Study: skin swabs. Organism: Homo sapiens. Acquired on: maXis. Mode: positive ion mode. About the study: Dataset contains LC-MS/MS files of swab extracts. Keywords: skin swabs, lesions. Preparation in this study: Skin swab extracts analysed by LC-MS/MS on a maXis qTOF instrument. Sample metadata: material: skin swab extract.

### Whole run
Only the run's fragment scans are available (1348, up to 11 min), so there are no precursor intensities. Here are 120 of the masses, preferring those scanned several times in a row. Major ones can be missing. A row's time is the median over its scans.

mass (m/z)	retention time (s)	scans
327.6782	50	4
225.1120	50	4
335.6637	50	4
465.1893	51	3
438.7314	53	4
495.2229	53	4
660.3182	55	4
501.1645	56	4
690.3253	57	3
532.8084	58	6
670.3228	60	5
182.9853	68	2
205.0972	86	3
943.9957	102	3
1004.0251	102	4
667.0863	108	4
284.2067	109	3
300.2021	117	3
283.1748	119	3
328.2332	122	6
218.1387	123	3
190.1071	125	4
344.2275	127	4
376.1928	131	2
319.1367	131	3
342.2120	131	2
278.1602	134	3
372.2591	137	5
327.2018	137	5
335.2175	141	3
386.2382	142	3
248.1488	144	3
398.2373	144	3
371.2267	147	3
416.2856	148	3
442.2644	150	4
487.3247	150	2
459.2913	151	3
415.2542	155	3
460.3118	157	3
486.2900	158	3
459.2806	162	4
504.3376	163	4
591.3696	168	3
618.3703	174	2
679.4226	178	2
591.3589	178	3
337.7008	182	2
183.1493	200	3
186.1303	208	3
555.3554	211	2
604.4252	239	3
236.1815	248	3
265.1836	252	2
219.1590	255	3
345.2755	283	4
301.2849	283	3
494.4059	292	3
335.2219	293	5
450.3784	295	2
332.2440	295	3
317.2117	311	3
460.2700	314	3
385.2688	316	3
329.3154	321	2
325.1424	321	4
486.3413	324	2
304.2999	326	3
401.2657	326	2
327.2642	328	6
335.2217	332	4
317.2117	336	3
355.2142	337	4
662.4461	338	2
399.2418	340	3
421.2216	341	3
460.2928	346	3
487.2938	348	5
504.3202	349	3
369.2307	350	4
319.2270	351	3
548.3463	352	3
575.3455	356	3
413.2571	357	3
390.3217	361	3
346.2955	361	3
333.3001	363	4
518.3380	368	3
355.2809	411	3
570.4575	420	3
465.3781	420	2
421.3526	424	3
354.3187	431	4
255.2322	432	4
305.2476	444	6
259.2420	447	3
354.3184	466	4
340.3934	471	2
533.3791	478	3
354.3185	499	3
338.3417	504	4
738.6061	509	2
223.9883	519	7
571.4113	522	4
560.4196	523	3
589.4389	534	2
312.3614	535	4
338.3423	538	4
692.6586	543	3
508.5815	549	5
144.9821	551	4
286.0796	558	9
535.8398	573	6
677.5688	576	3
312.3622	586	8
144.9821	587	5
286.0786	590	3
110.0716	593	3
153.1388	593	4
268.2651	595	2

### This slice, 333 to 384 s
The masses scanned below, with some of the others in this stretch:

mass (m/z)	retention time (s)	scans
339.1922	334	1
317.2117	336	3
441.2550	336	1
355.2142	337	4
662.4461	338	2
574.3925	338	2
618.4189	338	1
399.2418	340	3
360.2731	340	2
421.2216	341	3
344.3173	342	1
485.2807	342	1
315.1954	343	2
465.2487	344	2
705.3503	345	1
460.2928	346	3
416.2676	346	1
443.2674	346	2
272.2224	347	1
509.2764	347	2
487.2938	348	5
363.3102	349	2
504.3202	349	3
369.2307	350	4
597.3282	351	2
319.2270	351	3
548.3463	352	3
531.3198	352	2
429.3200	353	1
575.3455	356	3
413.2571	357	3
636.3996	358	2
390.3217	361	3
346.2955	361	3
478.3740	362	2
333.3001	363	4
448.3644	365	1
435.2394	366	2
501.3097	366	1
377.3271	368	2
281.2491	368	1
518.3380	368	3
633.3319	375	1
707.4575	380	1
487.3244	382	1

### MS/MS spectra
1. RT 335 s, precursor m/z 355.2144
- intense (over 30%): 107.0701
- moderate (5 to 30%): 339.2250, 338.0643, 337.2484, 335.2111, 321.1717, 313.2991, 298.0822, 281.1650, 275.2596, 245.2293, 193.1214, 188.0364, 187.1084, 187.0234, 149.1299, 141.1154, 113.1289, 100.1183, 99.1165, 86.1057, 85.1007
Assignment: Likely formula C16H34O6S ([M+H]+, ion C16H35O6S+). This ion alone may not settle the call. (p = 0.73).
Peak formulas, by exact mass: 85.1007 C6H13+; 99.1165 C7H15+; 107.0701 C4H11O3+; 193.1214 C12H17O2+; 275.2596 C16H35O3+ loss of SO3; 321.1717 C15H29O5S+

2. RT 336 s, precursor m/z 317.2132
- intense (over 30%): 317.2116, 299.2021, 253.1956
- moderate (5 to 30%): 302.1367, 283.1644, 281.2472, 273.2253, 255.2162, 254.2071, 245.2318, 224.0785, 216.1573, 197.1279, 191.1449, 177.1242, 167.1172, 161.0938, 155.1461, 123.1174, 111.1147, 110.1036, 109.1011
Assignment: Best ion formula, uncertain: C20H29O3+.

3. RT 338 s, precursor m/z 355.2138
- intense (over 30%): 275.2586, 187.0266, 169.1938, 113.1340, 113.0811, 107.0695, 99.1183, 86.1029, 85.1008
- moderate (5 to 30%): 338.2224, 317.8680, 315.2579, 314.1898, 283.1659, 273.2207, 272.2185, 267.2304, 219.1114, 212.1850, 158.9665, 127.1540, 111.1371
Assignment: Best ion formula, uncertain: C16H35O6S+. This ion alone may not settle the call. (p = 0.71).
Peak formulas, by exact mass: 85.1008 C6H13+; 99.1183 C7H15+; 107.0695 C4H11O3+; 113.1340 C8H17+; 169.1938 C12H25+; 187.0266 C4H11O6S+; 275.2586 C16H35O3+ loss of SO3

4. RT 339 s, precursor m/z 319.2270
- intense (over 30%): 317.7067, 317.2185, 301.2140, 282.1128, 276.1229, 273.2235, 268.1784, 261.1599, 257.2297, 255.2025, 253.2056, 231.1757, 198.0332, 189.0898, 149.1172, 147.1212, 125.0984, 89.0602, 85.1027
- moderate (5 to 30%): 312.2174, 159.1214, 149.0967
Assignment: Likely formula C20H30O3 ([M+H]+, ion C20H31O3+).

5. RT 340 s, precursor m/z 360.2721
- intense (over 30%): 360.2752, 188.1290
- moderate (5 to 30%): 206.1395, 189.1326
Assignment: Likely formula C19H37NO5 ([M+H]+, ion C19H38NO5+). (p = 0.96).
Peak formulas, by exact mass: 188.1290 C9H18NO3+; 206.1395 C9H20NO4+; 360.2752 precursor
Chance of each structure for C19H37NO5 [M+H]+: CCCCCCCCCC(=O)OCCCNC(=O)C(O)C(C)(C)CO (in silico), p=18%; not listed, p=82%

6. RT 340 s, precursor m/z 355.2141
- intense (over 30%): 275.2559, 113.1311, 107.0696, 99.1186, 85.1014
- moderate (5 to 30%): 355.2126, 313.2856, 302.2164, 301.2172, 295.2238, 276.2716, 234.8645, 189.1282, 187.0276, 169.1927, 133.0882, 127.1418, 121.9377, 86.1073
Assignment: Best ion formula, uncertain: C16H35O6S+. This ion alone may not settle the call. (p = 0.71).
Peak formulas, by exact mass: 85.1014 C6H13+; 107.0696 C4H11O3+; 113.1311 C8H17+; 187.0276 C4H11O6S+; 189.1282 C13H17O+; 275.2559 C16H35O3+ loss of SO3; 355.2126 precursor

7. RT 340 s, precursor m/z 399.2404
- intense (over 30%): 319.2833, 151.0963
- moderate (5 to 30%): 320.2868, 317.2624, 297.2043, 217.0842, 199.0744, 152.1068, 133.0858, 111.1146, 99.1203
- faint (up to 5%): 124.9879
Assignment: Likely formula C18H38O7S ([M+H]+, ion C18H39O7S+). (p = 0.86).
Peak formulas, by exact mass: 133.0858 C6H13O3+; 151.0963 C6H15O4+; 297.2043 C17H29O4+; 319.2833 C18H39O4+ loss of SO3
Chance of each structure for C18H38O7S [M+H]+: 2-[2-(2-dodecoxyethoxy)ethoxy]ethyl hydrogen sulfate, CCCCCCCCCCCCOCCOCCOCCOS(=O)(=O)O, p=38%; not listed, p=62%

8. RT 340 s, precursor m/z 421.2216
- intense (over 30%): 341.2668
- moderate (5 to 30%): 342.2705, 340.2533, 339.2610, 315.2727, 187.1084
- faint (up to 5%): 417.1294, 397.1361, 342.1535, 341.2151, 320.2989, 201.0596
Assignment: Appears at about the same time as scan 7, and together they fit one molecule, C18H38O7S, as [M+H]+ there and [M+Na]+ here. That would make the ion C18H38NaO7S+.
Peak formulas, by exact mass: 201.0596 C9H13O3S+; 341.2151 C17H34NaO3S+ loss of CH4O4; 341.2668 C18H38NaO4+ loss of SO3
Chance of each structure for C18H38O7S [M+Na]+: 2-[2-(2-dodecoxyethoxy)ethoxy]ethyl hydrogen sulfate, CCCCCCCCCCCCOCCOCCOCCOS(=O)(=O)O, p=46%; not listed, p=54%

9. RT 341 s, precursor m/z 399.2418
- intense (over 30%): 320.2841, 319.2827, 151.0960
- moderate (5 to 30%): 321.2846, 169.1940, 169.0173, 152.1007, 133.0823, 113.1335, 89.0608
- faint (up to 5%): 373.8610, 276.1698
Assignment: Likely formula C18H38O7S ([M+H]+, ion C18H39O7S+). A better scan would help confirm this. (p = 0.82).
Peak formulas, by exact mass: 89.0608 C4H9O2+; 113.1335 C8H17+; 151.0960 C6H15O4+; 169.0173 C4H9O5S+; 169.1940 C12H25+; 319.2827 C18H39O4+ loss of SO3
Chance of each structure for C18H38O7S [M+H]+: 2-[2-(2-dodecoxyethoxy)ethoxy]ethyl hydrogen sulfate, CCCCCCCCCCCCOCCOCCOCCOS(=O)(=O)O, p=31%; not listed, p=69%

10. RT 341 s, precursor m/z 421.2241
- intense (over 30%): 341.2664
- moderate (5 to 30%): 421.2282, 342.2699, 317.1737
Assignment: Comes out with scan 7, and together they fit one molecule, C18H38O7S, as [M+H]+ there and [M+Na]+ here. That would make the ion C18H38NaO7S+.
Peak formulas, by exact mass: 341.2664 C18H38NaO4+ loss of SO3
Chance of each structure for C18H38O7S [M+Na]+: 2-[2-(2-dodecoxyethoxy)ethoxy]ethyl hydrogen sulfate, CCCCCCCCCCCCOCCOCCOCCOS(=O)(=O)O, p=41%; 9,10,18-trihydroxyoctadecan-8-yl hydrogen sulfate, CCCCCCCC(OS(=O)(=O)O)C(O)C(O)CCCCCCCCO, p=4%; not listed, p=55%

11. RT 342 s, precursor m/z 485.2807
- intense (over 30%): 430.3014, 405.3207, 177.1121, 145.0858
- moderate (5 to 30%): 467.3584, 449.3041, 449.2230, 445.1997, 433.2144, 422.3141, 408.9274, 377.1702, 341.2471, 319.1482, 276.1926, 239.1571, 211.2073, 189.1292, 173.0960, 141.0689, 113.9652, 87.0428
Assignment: Precursor loses HCl to 449.3041. Small ions: 87.0428 C4H7O2+. Formula: undetermined. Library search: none.

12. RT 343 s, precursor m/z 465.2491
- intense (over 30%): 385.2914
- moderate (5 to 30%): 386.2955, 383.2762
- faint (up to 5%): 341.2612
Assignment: [M+Na]+ of C20H42O8S; a weak lead is CCCCCCCCCCCCOCCOCCOCCOCCOS(=O)(=O)O or something close to it. A better scan would help confirm this. (p = 0.59).
Peak formulas, by exact mass: 383.2762 C20H40NaO5+ loss of H2O3S; 385.2914 C20H42NaO5+ loss of SO3

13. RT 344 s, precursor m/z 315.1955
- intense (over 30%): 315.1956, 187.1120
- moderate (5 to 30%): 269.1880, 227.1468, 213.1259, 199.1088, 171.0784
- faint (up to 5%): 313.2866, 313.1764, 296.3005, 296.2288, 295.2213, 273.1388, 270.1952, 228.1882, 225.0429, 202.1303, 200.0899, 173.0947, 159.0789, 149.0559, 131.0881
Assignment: [M+H]+ of C20H26O3; a weak lead is CC(C)c1ccc2c(c1)C(=O)CC1C(C)(C(=O)O)CCCC21C or something close to it. (p = 0.58).
Peak formulas, by exact mass: 159.0789 C11H11O+; 171.0784 C12H11O+; 173.0947 C12H13O+; 187.1120 C13H15O+; 213.1259 C15H17O+; 269.1880 C19H25O+ loss of CH2O2; 315.1956 precursor
Chance of each structure for C20H26O3 [M+H]+: CC(C)c1ccc2c(c1)C(=O)CC1C(C)(C(=O)O)CCCC21C, p=43%; CC(C)c1ccc2c(c1)C(=O)C(O)C1C(C)(C=O)CCCC21C, p=8%; not listed, p=49%

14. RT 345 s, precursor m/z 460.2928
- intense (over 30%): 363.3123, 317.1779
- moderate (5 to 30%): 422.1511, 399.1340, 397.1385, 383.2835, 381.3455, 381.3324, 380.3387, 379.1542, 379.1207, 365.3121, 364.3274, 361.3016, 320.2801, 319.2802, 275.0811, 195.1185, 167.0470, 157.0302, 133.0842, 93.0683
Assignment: Comes out with scan 12, and the two masses fit one molecule, C20H42O8S, as [M+Na]+ there and [M+NH4]+ here. [M+NH4]+ of C20H42O8S; a weak lead is CCCCCCCCCCCCOCCOCCOCCOCCOS(=O)(=O)O or something close to it. A better scan would help confirm this. (p = 0.58).
Peak formulas, by exact mass: 93.0683 C7H9+; 133.0842 C6H13O3+; 157.0302 C7H9O2S+; 275.0811 C8H19O8S+; 319.2802 C18H39O4+; 320.2801 C17H38NO4+; 363.3123 C20H43O5+ loss of H3NO3S

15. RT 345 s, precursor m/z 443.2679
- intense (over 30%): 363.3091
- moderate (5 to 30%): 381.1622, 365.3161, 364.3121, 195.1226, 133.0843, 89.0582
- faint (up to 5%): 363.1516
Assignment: Comes out with scan 12, and together they fit one molecule, C20H42O8S, as [M+Na]+ there and [M+H]+ here. Likely CCCCCCCCCCCCOCCOCCOCCOCCOS(=O)(=O)O or a close isomer (C20H42O8S, [M+H]+). (p = 0.72).
Peak formulas, by exact mass: 89.0582 C4H9O2+; 133.0843 C6H13O3+; 195.1226 C8H19O5+; 363.3091 C20H43O5+ loss of SO3

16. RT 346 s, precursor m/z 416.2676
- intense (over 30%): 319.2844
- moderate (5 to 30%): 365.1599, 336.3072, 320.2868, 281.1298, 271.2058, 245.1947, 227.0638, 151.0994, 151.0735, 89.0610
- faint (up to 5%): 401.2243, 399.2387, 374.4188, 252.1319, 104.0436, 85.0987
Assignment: [M+NH4]+ of C18H38O7S; a weak lead is 2-[2-(2-dodecoxyethoxy)ethoxy]ethyl hydrogen sulfate, CCCCCCCCCCCCOCCOCCOCCOS(=O)(=O)O or something close to it. (p = 0.59).
Peak formulas, by exact mass: 89.0610 C4H9O2+; 151.0735 C9H11O2+; 271.2058 C16H31OS+; 319.2844 C18H39O4+ loss of H3NO3S; 399.2387 C18H39O7S+ loss of NH3

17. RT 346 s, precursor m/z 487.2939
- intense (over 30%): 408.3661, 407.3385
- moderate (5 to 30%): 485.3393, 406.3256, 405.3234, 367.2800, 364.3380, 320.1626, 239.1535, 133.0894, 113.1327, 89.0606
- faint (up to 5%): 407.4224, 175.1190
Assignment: Likely C12-alkyl-5-ethoxy-sulfate, CCCCCCCCCCCCOCCOCCOCCOCCOCCOS(=O)(=O)O or a close isomer (C22H46O9S, [M+H]+). A better scan would help confirm this. (p = 0.71).
Peak formulas, by exact mass: 89.0606 C4H9O2+; 113.1327 C8H17+; 405.3234 C22H45O6+ loss of H2O3S; 407.3385 C22H47O6+ loss of SO3

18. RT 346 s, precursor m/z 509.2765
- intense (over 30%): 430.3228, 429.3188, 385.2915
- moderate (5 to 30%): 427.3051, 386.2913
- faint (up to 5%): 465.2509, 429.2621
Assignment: Comes out with scan 17, and the two masses fit one molecule, C22H46O9S, as [M+H]+ there and [M+Na]+ here. [M+Na]+ of C22H46O9S; a weak lead is C12-alkyl-5-ethoxy-sulfate, CCCCCCCCCCCCOCCOCCOCCOCCOCCOS(=O)(=O)O or something close to it. (p = 0.63).
Peak formulas, by exact mass: 385.2915 C20H42NaO5+; 427.3051 C22H44NaO6+ loss of H2O3S; 429.2621 C21H42NaO5S+ loss of CH4O4; 429.3188 C22H46NaO6+ loss of SO3

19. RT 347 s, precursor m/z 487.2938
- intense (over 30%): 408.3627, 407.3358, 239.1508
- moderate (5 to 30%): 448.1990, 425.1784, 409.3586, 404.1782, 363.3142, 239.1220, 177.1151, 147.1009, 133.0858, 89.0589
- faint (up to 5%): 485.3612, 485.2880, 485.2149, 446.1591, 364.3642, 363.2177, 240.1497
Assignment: Likely C12-alkyl-5-ethoxy-sulfate, CCCCCCCCCCCCOCCOCCOCCOCCOCCOS(=O)(=O)O or a close isomer (C22H46O9S, [M+H]+). A better scan would help confirm this. (p = 0.71).
Peak formulas, by exact mass: 89.0589 C4H9O2+; 133.0858 C6H13O3+; 147.1009 C7H15O3+; 239.1508 C10H23O6+; 363.3142 C20H43O5+; 407.3358 C22H47O6+ loss of SO3

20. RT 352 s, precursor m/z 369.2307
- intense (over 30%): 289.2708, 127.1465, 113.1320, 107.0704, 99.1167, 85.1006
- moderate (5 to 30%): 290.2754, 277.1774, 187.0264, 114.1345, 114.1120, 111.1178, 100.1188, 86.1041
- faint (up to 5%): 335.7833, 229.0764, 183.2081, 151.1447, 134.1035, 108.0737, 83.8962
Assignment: Likely formula C17H36O6S ([M+H]+, ion C17H37O6S+). (p = 0.94). Likely class: Organic sulfuric acids and derivatives.
Peak formulas, by exact mass: 85.1006 C6H13+; 99.1167 C7H15+; 107.0704 C4H11O3+; 111.1178 C8H15+; 113.1320 C8H17+; 127.1465 C9H19+; 187.0264 C4H11O6S+; 229.0764 C7H17O6S+; 289.2708 C17H37O3+ loss of SO3
Chance of each structure for C17H36O6S [M+H]+: 2-(2-tridecoxyethoxy)ethyl hydrogen sulfate, CCCCCCCCCCCCCOCCOCCOS(=O)(=O)O, p=27%; 2-(2-tridecan-2-yloxyethoxy)ethyl hydrogen sulfate, CCCCCCCCCCCC(C)OCCOCCOS(=O)(=O)O, p=7%; not listed, p=66%

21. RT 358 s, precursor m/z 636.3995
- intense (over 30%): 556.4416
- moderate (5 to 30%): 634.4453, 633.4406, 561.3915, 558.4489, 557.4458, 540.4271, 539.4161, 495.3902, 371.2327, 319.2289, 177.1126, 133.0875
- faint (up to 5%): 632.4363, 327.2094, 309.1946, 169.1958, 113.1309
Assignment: Best ion formula, uncertain: C28H62NO12S+.

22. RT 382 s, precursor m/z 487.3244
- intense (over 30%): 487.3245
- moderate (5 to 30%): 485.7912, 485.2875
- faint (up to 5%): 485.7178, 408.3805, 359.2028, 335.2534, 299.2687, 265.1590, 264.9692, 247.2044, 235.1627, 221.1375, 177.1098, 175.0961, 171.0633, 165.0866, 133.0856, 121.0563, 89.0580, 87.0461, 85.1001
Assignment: Small ions: 89.0580 C4H9O2+, 85.1001 C6H13+. Formula: undetermined. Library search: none.

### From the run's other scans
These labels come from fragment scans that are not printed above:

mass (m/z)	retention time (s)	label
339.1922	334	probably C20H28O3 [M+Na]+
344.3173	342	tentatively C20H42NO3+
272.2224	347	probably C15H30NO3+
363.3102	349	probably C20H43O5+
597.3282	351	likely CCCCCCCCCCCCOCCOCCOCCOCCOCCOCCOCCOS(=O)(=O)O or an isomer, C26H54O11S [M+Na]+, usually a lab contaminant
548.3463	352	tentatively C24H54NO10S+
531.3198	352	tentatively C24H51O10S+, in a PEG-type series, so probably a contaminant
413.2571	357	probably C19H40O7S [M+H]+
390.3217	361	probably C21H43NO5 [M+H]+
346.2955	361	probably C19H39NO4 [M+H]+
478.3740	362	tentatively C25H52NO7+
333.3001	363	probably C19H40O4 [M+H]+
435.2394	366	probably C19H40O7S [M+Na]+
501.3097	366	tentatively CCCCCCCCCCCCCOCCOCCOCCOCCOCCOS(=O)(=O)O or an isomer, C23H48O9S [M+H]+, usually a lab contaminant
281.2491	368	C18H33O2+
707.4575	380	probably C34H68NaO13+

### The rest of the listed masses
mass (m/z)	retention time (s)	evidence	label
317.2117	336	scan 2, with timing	probably [M+H]+ of the molecule that gives 339.1922 (C20H28O3)
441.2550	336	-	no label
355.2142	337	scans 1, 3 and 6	probably C16H34O6S [M+H]+, in a PEG-type series, so probably a contaminant
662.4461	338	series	likely a PEG-type polymer or detergent, one of a series with steps of C2H4O
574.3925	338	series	likely a PEG-type polymer or detergent, one of a series with steps of C2H4O
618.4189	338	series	likely a PEG-type polymer or detergent, one of a series with steps of C2H4O
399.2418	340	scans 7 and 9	probably C18H38O7S [M+H]+, in a PEG-type series, so probably a contaminant
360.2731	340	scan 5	probably C19H37NO5 [M+H]+
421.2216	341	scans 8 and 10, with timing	probably [M+Na]+ of the molecule that gives 416.2676 (C18H38O7S), usually a lab contaminant
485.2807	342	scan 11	no label
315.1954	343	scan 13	tentatively CC(C)c1ccc2c(c1)C(=O)CC1C(C)(C(=O)O)CCCC21C or an isomer, C20H26O3 [M+H]+
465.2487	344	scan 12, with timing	probably [M+Na]+ of the molecule that gives 443.2674 (likely CCCCCCCCCCCCOCCOCCOCCOCCOS(=O)(=O)O or an isomer), usually a lab contaminant
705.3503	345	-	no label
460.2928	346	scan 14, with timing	probably [M+NH4]+ of the molecule that gives 443.2674 (likely CCCCCCCCCCCCOCCOCCOCCOCCOS(=O)(=O)O or an isomer), usually a lab contaminant
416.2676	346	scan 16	tentatively 2-[2-(2-dodecoxyethoxy)ethoxy]ethyl hydrogen sulfate or an isomer, C18H38O7S [M+NH4]+, usually a lab contaminant
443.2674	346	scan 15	likely CCCCCCCCCCCCOCCOCCOCCOCCOS(=O)(=O)O or an isomer, C20H42O8S [M+H]+, usually a lab contaminant
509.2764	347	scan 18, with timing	probably [M+Na]+ of the molecule that gives 487.2938 (likely C12-alkyl-5-ethoxy-sulfate or an isomer), usually a lab contaminant
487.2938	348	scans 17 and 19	likely C12-alkyl-5-ethoxy-sulfate or an isomer, C22H46O9S [M+H]+, usually a lab contaminant
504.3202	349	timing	probably [M+NH4]+ of the molecule that gives 487.2938 (likely C12-alkyl-5-ethoxy-sulfate or an isomer), usually a lab contaminant
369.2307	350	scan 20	probably C17H36O6S [M+H]+
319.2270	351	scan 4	probably C20H30O3 [M+H]+
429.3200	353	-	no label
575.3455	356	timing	probably [M+H]+ of the molecule that gives 597.3282 (likely CCCCCCCCCCCCOCCOCCOCCOCCOCCOCCOCCOS(=O)(=O)O or an isomer), usually a lab contaminant
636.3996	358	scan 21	tentatively C28H62NO12S+
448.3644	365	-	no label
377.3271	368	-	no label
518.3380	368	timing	probably [M+NH4]+ of the molecule that gives 501.3097 (tentatively CCCCCCCCCCCCCOCCOCCOCCOCCOCCOS(=O)(=O)O or an isomer), usually a lab contaminant
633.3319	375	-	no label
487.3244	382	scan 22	no label

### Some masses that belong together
- At 334 s, 2 masses probably come from one molecule, C20H28O3: 339.1922 [M+Na]+ and 317.2117 [M+H]+.
- At 346 s, 2 masses probably come from one molecule, tentatively 2-[2-(2-dodecoxyethoxy)ethoxy]ethyl hydrogen sulfate or an isomer (C18H38O7S), usually a lab contaminant: 416.2676 [M+NH4]+ and 421.2216 [M+Na]+.
- At 346 s, 3 masses probably come from one molecule, likely CCCCCCCCCCCCOCCOCCOCCOCCOS(=O)(=O)O or an isomer (C20H42O8S), usually a lab contaminant: 443.2674 [M+H]+, 465.2487 [M+Na]+ and 460.2928 [M+NH4]+.
- At 348 s, 3 masses probably come from one molecule, likely C12-alkyl-5-ethoxy-sulfate or an isomer (C22H46O9S), usually a lab contaminant: 487.2938 [M+H]+, 509.2764 [M+Na]+ and 504.3202 [M+NH4]+.
- At 351 s, 2 masses probably come from one molecule, likely CCCCCCCCCCCCOCCOCCOCCOCCOCCOCCOCCOS(=O)(=O)O or an isomer (C26H54O11S), usually a lab contaminant: 597.3282 [M+Na]+ and 575.3455 [M+H]+.
- At 366 s, 2 masses probably come from one molecule, tentatively CCCCCCCCCCCCCOCCOCCOCCOCCOCCOS(=O)(=O)O or an isomer (C23H48O9S), usually a lab contaminant: 501.3097 [M+H]+ and 518.3380 [M+NH4]+.